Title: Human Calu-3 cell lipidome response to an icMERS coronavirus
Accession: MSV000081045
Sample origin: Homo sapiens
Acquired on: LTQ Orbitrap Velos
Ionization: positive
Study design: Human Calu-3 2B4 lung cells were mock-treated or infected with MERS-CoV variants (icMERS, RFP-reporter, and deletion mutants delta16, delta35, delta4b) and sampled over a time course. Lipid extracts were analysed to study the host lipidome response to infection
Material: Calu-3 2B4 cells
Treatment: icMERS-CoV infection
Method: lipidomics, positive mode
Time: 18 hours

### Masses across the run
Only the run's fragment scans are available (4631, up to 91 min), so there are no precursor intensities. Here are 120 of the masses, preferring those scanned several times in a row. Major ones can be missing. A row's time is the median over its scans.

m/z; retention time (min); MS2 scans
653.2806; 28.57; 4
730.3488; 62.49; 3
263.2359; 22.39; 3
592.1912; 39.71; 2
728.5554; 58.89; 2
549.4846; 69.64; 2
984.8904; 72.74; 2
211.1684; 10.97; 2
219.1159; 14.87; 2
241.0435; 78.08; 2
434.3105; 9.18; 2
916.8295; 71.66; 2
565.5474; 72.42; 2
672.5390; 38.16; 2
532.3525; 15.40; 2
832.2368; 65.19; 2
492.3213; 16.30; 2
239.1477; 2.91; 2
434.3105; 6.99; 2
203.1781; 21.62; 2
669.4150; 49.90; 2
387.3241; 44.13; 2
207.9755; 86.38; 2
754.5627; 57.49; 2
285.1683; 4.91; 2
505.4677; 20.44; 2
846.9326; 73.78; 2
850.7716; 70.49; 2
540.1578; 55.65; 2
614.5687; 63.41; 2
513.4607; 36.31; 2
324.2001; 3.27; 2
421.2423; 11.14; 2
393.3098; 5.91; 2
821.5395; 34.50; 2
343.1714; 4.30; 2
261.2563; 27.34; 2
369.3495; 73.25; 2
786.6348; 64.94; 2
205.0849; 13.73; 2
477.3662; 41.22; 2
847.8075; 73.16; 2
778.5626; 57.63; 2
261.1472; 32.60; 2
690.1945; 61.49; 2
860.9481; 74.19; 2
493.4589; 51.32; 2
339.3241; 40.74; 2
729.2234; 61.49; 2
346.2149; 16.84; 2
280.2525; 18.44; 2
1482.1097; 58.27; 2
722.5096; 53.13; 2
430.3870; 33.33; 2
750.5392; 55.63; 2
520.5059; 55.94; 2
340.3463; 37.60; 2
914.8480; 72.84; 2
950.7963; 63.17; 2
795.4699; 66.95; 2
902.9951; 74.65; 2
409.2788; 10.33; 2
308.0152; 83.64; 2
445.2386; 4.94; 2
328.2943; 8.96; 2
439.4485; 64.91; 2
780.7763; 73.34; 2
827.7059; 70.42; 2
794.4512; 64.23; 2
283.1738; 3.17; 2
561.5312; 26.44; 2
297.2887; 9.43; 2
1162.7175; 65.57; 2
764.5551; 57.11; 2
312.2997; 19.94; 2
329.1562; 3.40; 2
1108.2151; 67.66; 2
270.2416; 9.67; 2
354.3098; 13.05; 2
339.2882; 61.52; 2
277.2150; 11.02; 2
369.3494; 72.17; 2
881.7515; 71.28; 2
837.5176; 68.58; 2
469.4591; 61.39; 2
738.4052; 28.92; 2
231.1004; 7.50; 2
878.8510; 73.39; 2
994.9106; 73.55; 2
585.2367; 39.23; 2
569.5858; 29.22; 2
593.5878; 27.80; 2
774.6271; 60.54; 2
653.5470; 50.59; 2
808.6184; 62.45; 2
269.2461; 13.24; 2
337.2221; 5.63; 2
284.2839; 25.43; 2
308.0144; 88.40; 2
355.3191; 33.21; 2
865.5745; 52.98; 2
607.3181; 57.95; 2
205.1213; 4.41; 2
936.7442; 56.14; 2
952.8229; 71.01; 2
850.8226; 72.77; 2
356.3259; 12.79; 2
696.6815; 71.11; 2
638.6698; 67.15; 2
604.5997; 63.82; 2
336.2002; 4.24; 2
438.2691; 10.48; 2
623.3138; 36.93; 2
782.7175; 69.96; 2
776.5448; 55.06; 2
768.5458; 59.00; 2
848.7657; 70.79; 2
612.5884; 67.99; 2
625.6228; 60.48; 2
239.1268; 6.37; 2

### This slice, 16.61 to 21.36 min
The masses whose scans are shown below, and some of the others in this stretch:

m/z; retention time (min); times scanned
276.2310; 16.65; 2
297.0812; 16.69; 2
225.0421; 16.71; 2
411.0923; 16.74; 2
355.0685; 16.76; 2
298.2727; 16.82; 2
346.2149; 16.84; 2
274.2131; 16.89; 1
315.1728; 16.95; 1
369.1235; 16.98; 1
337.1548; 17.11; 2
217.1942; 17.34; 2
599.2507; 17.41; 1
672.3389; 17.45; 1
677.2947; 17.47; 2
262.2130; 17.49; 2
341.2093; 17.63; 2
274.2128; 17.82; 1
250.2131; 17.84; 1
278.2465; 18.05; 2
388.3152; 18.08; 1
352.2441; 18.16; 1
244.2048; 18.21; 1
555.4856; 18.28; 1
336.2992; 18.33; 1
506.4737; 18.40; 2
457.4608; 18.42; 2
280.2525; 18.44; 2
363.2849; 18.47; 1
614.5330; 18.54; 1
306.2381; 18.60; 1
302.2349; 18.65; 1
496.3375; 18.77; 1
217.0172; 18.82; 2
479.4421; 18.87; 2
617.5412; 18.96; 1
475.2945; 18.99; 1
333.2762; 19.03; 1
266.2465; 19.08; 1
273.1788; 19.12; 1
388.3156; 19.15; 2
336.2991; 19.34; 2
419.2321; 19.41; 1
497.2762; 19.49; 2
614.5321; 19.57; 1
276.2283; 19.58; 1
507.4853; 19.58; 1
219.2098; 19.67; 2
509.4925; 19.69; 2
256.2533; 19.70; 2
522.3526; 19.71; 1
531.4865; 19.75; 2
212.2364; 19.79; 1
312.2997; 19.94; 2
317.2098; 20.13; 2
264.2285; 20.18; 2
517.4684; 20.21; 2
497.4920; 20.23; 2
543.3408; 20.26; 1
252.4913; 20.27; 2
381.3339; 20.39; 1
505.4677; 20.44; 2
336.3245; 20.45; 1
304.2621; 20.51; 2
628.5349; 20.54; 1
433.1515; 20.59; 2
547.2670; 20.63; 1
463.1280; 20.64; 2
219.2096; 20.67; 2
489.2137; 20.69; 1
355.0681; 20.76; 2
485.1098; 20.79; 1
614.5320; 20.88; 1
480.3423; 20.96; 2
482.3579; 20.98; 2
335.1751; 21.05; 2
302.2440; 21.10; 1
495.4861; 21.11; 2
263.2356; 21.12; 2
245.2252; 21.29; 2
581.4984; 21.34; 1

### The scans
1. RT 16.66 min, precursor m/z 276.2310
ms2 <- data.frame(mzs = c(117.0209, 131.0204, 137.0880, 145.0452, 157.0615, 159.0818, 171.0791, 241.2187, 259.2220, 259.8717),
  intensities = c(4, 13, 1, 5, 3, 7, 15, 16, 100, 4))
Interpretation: Composition C18H30NO+; not identified further. A better scan would help confirm this. Much of the strong signal is not assigned to this ion.

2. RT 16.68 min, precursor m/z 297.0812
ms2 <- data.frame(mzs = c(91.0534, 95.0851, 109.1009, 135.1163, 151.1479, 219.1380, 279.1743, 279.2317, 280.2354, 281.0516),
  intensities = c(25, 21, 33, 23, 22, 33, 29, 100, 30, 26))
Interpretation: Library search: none. Formula: undetermined. By mass alone: 95.0851 C7H11+.

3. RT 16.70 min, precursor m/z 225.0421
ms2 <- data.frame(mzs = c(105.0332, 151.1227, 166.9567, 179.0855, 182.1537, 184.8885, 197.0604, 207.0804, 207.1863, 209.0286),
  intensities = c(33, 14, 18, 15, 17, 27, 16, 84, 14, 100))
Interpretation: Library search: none. Formula: undetermined.

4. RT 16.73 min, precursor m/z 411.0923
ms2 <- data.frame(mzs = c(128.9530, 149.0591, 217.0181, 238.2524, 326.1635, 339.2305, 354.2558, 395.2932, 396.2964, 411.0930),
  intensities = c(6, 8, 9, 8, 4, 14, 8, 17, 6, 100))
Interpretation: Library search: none. Formula: undetermined.

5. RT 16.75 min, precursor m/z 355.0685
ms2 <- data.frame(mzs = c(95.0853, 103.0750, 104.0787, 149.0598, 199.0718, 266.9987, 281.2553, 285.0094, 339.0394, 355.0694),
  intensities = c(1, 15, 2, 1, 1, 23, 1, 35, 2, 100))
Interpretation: Reads as siloxane background ion.

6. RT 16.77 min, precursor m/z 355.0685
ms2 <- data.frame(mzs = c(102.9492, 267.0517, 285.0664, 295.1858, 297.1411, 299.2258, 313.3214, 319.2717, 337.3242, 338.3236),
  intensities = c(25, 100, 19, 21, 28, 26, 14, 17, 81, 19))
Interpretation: Reads as siloxane background ion. A better scan would help confirm this.

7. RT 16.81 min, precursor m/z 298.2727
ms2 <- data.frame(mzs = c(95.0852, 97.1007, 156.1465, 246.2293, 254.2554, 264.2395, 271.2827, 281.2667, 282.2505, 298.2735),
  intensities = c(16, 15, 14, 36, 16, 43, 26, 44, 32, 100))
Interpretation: Best ion formula, uncertain: C18H36NO2+. Much of the strong signal is not assigned to this ion.

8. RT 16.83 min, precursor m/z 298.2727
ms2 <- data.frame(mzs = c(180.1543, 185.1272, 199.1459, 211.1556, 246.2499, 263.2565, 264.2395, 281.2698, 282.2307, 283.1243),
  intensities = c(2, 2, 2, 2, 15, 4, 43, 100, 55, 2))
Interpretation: Composition C18H36NO2+; not identified further. Much of the strong signal is not assigned to this ion.

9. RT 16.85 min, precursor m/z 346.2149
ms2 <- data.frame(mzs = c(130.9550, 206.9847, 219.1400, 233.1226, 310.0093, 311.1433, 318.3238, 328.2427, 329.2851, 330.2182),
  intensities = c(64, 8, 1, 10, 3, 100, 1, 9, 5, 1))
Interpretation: Best ion formula, uncertain: C24H28NO+. A better scan would help confirm this. Much of the strong signal is not assigned to this ion.

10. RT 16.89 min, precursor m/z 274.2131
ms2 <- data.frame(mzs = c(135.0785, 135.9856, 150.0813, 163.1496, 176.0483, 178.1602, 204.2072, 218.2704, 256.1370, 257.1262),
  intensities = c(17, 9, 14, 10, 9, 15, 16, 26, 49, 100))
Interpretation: Composition C16H29NNaO+; not identified further. This ion alone may not settle the call. Much of the strong signal is not assigned to this ion.

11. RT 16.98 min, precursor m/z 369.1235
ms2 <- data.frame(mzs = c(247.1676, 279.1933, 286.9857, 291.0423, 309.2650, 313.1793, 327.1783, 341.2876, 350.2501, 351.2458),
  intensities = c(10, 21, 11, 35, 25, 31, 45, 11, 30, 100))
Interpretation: Best ion formula, uncertain: C21H22O4P+. A better scan would help confirm this. Much of the strong signal is not assigned to this ion.

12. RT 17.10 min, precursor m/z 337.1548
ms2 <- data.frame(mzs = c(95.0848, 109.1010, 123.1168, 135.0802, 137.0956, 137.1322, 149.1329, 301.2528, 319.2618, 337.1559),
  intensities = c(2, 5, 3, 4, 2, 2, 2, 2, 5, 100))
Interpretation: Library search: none. Formula: undetermined. By mass alone: 149.1329 C11H17+, 137.1322 C10H17+, 137.0956 C9H13O+, 135.0802 C9H11O+, 123.1168 C9H15+, 109.1010 C8H13+.

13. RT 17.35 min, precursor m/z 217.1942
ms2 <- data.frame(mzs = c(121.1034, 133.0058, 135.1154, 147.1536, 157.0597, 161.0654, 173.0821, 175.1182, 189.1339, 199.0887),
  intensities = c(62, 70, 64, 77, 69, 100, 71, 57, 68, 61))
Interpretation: Composition C16H25+; not identified further. A better scan would help confirm this. Much of the strong signal is not assigned to this ion.

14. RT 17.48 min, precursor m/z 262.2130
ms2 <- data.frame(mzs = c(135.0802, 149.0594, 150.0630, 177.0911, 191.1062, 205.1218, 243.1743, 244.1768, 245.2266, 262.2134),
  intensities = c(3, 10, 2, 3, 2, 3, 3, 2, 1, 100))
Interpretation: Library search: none. Formula: undetermined.

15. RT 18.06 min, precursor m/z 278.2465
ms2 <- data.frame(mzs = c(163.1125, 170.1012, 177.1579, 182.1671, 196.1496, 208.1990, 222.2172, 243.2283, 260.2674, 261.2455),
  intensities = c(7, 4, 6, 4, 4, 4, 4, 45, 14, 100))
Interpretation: Best ion formula, uncertain: C18H32NO+.
Fragment ions: m/z 163.1125 C11H15O+; m/z 261.2455 C18H31N+•

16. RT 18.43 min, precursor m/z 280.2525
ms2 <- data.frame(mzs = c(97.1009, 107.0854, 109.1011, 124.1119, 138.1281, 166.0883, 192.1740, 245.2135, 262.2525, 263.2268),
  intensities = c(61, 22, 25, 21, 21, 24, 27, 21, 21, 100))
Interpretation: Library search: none. Formula: undetermined. Losses from the precursor: NH3 to 263.2268.

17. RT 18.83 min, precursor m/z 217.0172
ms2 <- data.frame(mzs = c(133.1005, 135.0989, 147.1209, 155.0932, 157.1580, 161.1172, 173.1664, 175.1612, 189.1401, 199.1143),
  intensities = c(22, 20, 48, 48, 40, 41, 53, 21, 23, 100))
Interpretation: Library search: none. Formula: undetermined.

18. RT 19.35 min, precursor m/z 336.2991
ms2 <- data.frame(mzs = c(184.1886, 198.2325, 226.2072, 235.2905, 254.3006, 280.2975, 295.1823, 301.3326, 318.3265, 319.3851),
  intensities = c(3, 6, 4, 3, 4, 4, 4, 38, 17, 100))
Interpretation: Best ion formula, uncertain: C20H38N3O+. A better scan would help confirm this. Much of the strong signal is not assigned to this ion.

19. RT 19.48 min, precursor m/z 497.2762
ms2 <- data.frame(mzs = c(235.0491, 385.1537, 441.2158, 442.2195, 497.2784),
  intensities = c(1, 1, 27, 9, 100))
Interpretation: Tentatively bis(2,4-ditert-butylphenyl) hydrogen phosphate, CC(C)(C)c1ccc(OP(=O)(O)Oc2ccc(C(C)(C)C)cc2C(C)(C)C)c(C(C)(C)C)c1 (C28H43O4P, [M+Na]+). Class: Organic phosphoric acids and derivatives. This ion alone may not settle the call.
Fragment ions: m/z 385.1537 C20H27NaO4P+; m/z 441.2158 C24H35NaO4P+; m/z 497.2784 C28H43NaO4P+ (precursor)

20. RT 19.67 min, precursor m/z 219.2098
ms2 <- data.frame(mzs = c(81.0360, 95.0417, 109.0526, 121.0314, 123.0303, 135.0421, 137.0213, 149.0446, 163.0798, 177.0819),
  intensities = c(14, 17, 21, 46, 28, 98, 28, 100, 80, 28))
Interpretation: Composition C16H27+; not identified further. A better scan would help confirm this. Much of the strong signal is not assigned to this ion.

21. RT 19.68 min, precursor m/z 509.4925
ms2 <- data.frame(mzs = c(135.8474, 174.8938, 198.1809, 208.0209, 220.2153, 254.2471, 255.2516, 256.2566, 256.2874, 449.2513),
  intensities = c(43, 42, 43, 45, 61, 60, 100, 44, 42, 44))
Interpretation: Best ion formula, uncertain: C32H63N2O2+. The selected precursor is its M+2 isotope peak.

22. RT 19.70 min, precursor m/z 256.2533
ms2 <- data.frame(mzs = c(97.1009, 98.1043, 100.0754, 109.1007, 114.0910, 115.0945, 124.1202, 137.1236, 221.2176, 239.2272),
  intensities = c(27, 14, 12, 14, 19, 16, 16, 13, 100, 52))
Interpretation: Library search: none. Formula: undetermined. Losses from the precursor: NH3 to 239.2272, H2O + NH3 to 221.2176.

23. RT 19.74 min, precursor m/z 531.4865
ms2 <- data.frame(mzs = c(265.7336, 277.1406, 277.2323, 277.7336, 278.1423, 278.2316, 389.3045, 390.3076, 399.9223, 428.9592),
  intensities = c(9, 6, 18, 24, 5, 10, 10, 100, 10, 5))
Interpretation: Best ion formula, uncertain: C34H63N2O2+. A better scan would help confirm this. Much of the strong signal is not assigned to this ion.

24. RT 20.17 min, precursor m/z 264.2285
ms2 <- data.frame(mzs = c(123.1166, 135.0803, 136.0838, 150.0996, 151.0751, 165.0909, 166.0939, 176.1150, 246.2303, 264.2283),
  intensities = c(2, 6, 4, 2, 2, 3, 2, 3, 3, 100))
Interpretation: Best ion formula, uncertain: C15H31NNaO+. This ion alone may not settle the call.

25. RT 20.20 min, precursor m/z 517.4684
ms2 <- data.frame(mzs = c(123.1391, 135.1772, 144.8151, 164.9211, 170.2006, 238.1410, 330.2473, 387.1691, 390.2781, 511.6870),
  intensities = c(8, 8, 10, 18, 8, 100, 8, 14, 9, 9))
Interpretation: Best ion formula, uncertain: C31H62N2NaO2+. This ion alone may not settle the call.

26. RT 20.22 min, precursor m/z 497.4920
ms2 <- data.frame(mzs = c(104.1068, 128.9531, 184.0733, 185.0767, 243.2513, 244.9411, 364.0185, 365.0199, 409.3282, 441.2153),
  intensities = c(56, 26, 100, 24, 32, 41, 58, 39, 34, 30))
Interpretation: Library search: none. Formula: undetermined. By mass alone: 104.1068 C5H14NO+. Possible markers: 104.1068 (choline).

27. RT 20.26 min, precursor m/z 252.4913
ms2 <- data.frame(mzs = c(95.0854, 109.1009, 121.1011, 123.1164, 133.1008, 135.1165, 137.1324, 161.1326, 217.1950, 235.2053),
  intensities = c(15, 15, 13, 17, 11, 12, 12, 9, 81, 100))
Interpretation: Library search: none. Formula: undetermined.

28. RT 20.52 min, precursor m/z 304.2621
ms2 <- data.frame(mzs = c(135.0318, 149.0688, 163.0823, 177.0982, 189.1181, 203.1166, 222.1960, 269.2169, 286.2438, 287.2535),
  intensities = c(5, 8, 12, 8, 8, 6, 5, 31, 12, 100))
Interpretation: Best ion formula, uncertain: C20H34NO+. Much of the strong signal is not assigned to this ion.

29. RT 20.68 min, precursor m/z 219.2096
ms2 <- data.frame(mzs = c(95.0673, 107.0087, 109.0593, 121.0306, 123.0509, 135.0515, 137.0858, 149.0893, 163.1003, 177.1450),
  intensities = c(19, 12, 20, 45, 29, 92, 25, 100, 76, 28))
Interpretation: Composition C16H27+; not identified further. A better scan would help confirm this. Much of the strong signal is not assigned to this ion.

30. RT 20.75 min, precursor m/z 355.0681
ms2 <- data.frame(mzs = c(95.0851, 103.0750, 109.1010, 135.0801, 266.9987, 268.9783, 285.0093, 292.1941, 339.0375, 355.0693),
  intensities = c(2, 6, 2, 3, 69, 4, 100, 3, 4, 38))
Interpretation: Reads as siloxane background ion.

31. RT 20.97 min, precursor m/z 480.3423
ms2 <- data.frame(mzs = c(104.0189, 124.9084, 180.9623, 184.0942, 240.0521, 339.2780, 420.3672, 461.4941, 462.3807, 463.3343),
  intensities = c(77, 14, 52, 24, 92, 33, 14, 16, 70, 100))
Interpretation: Best ion formula, uncertain: C24H51NO6P+. A better scan would help confirm this.

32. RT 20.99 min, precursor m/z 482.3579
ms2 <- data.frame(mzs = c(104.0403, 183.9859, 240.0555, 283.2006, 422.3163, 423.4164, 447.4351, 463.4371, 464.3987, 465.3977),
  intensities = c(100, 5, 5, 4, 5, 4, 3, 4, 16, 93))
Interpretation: Composition C24H53NO6P+; not identified further. A better scan would help confirm this. Much of the strong signal is not assigned to this ion.

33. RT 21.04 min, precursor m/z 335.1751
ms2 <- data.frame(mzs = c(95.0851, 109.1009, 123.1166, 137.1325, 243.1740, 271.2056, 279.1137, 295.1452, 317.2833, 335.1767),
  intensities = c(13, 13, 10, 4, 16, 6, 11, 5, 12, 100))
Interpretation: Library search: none. Tentative formulas, best first: C20H28ClO2+ 0.28. Losses from the precursor: C4H8 to 279.1137. By mass alone: 137.1325 C10H17+, 123.1166 C9H15+, 109.1009 C8H13+, 95.0851 C7H11+.

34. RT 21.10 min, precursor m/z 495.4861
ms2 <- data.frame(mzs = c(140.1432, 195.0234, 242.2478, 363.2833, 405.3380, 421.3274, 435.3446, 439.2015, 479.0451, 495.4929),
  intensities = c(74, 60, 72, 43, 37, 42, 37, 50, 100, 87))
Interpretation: Best ion formula, uncertain: C31H63N2O2+.

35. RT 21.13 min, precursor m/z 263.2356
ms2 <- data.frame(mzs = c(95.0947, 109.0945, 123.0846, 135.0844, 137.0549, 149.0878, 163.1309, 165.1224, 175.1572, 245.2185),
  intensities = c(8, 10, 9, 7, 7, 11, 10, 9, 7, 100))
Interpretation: Composition C18H31O+; not identified further. A better scan would help confirm this. Much of the strong signal is not assigned to this ion.

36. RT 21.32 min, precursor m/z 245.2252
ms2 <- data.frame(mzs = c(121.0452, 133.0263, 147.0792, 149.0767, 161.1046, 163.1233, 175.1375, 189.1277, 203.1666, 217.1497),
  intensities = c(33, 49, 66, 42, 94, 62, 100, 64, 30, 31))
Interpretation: Best ion formula, uncertain: C18H29+. This ion alone may not settle the call. Much of the strong signal is not assigned to this ion.

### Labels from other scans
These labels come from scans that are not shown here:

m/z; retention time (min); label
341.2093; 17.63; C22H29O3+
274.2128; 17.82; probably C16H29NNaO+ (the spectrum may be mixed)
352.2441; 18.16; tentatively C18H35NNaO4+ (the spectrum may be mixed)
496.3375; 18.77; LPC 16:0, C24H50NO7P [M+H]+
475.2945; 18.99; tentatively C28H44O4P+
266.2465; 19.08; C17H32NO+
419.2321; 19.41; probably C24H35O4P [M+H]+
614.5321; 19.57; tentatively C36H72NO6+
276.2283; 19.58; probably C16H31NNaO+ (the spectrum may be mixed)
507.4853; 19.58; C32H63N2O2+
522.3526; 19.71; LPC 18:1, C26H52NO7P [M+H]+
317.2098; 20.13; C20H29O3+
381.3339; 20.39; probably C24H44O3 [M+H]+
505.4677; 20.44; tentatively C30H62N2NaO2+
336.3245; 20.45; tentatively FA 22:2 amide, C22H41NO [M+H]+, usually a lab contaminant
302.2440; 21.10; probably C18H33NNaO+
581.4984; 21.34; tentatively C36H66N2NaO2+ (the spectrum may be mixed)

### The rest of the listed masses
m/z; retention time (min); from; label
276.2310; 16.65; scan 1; probably C18H30NO+ (the spectrum may be mixed)
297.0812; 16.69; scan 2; unknown
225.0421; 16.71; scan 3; unknown
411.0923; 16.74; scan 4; unknown
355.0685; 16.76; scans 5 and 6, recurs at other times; probably a siloxane background ion (perhaps background, or a peak's tail)
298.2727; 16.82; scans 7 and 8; tentatively C18H36NO2+ (the spectrum may be mixed)
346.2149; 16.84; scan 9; tentatively C24H28NO+ (the spectrum may be mixed)
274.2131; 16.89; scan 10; probably C16H29NNaO+ (the spectrum may be mixed)
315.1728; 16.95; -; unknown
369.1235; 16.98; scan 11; tentatively C21H22O4P+ (the spectrum may be mixed)
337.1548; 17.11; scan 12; unknown
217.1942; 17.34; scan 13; probably C16H25+ (the spectrum may be mixed)
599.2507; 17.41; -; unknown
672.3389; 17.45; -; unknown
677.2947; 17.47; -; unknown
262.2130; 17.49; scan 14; unknown
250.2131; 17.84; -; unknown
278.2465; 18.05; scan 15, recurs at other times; tentatively C18H32NO+ (perhaps background, or a peak's tail)
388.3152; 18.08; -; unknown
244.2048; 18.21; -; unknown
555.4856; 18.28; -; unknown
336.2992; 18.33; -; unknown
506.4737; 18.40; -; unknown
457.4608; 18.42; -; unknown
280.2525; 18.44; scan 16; unknown
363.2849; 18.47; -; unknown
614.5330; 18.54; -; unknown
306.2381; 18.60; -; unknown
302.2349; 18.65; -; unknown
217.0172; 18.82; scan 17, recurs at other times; unknown (perhaps background, or a peak's tail)
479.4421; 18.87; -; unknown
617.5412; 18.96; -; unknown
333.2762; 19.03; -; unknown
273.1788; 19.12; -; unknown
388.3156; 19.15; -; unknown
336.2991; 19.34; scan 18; tentatively C20H38N3O+ (the spectrum may be mixed)
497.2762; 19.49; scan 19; tentatively bis(2,4-ditert-butylphenyl) hydrogen phosphate, C28H43O4P [M+Na]+, usually a lab contaminant
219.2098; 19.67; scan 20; probably C16H27+ (the spectrum may be mixed)
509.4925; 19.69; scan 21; perhaps an isotope peak of C32H63N2O2+
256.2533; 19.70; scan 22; unknown
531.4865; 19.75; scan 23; tentatively C34H63N2O2+ (the spectrum may be mixed)
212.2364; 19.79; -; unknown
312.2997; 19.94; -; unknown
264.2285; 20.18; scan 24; tentatively C15H31NNaO+
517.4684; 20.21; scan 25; tentatively C31H62N2NaO2+
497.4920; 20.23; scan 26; unknown
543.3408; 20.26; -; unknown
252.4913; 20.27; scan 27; unknown
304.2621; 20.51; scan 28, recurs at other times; tentatively C20H34NO+ (the spectrum may be mixed) (perhaps background, or a peak's tail)
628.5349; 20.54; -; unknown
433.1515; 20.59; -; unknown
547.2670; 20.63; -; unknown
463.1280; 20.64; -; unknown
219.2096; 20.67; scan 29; probably C16H27+ (the spectrum may be mixed)
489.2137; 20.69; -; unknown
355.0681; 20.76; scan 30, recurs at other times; probably a siloxane background ion (perhaps background, or a peak's tail)
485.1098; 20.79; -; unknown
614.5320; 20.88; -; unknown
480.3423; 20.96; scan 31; tentatively C24H51NO6P+
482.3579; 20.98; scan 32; probably C24H53NO6P+ (the spectrum may be mixed)
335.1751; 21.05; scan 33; unknown
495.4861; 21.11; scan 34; tentatively C31H63N2O2+
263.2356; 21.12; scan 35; probably C18H31O+ (the spectrum may be mixed)
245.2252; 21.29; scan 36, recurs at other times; tentatively C18H29+ (the spectrum may be mixed) (perhaps background, or a peak's tail)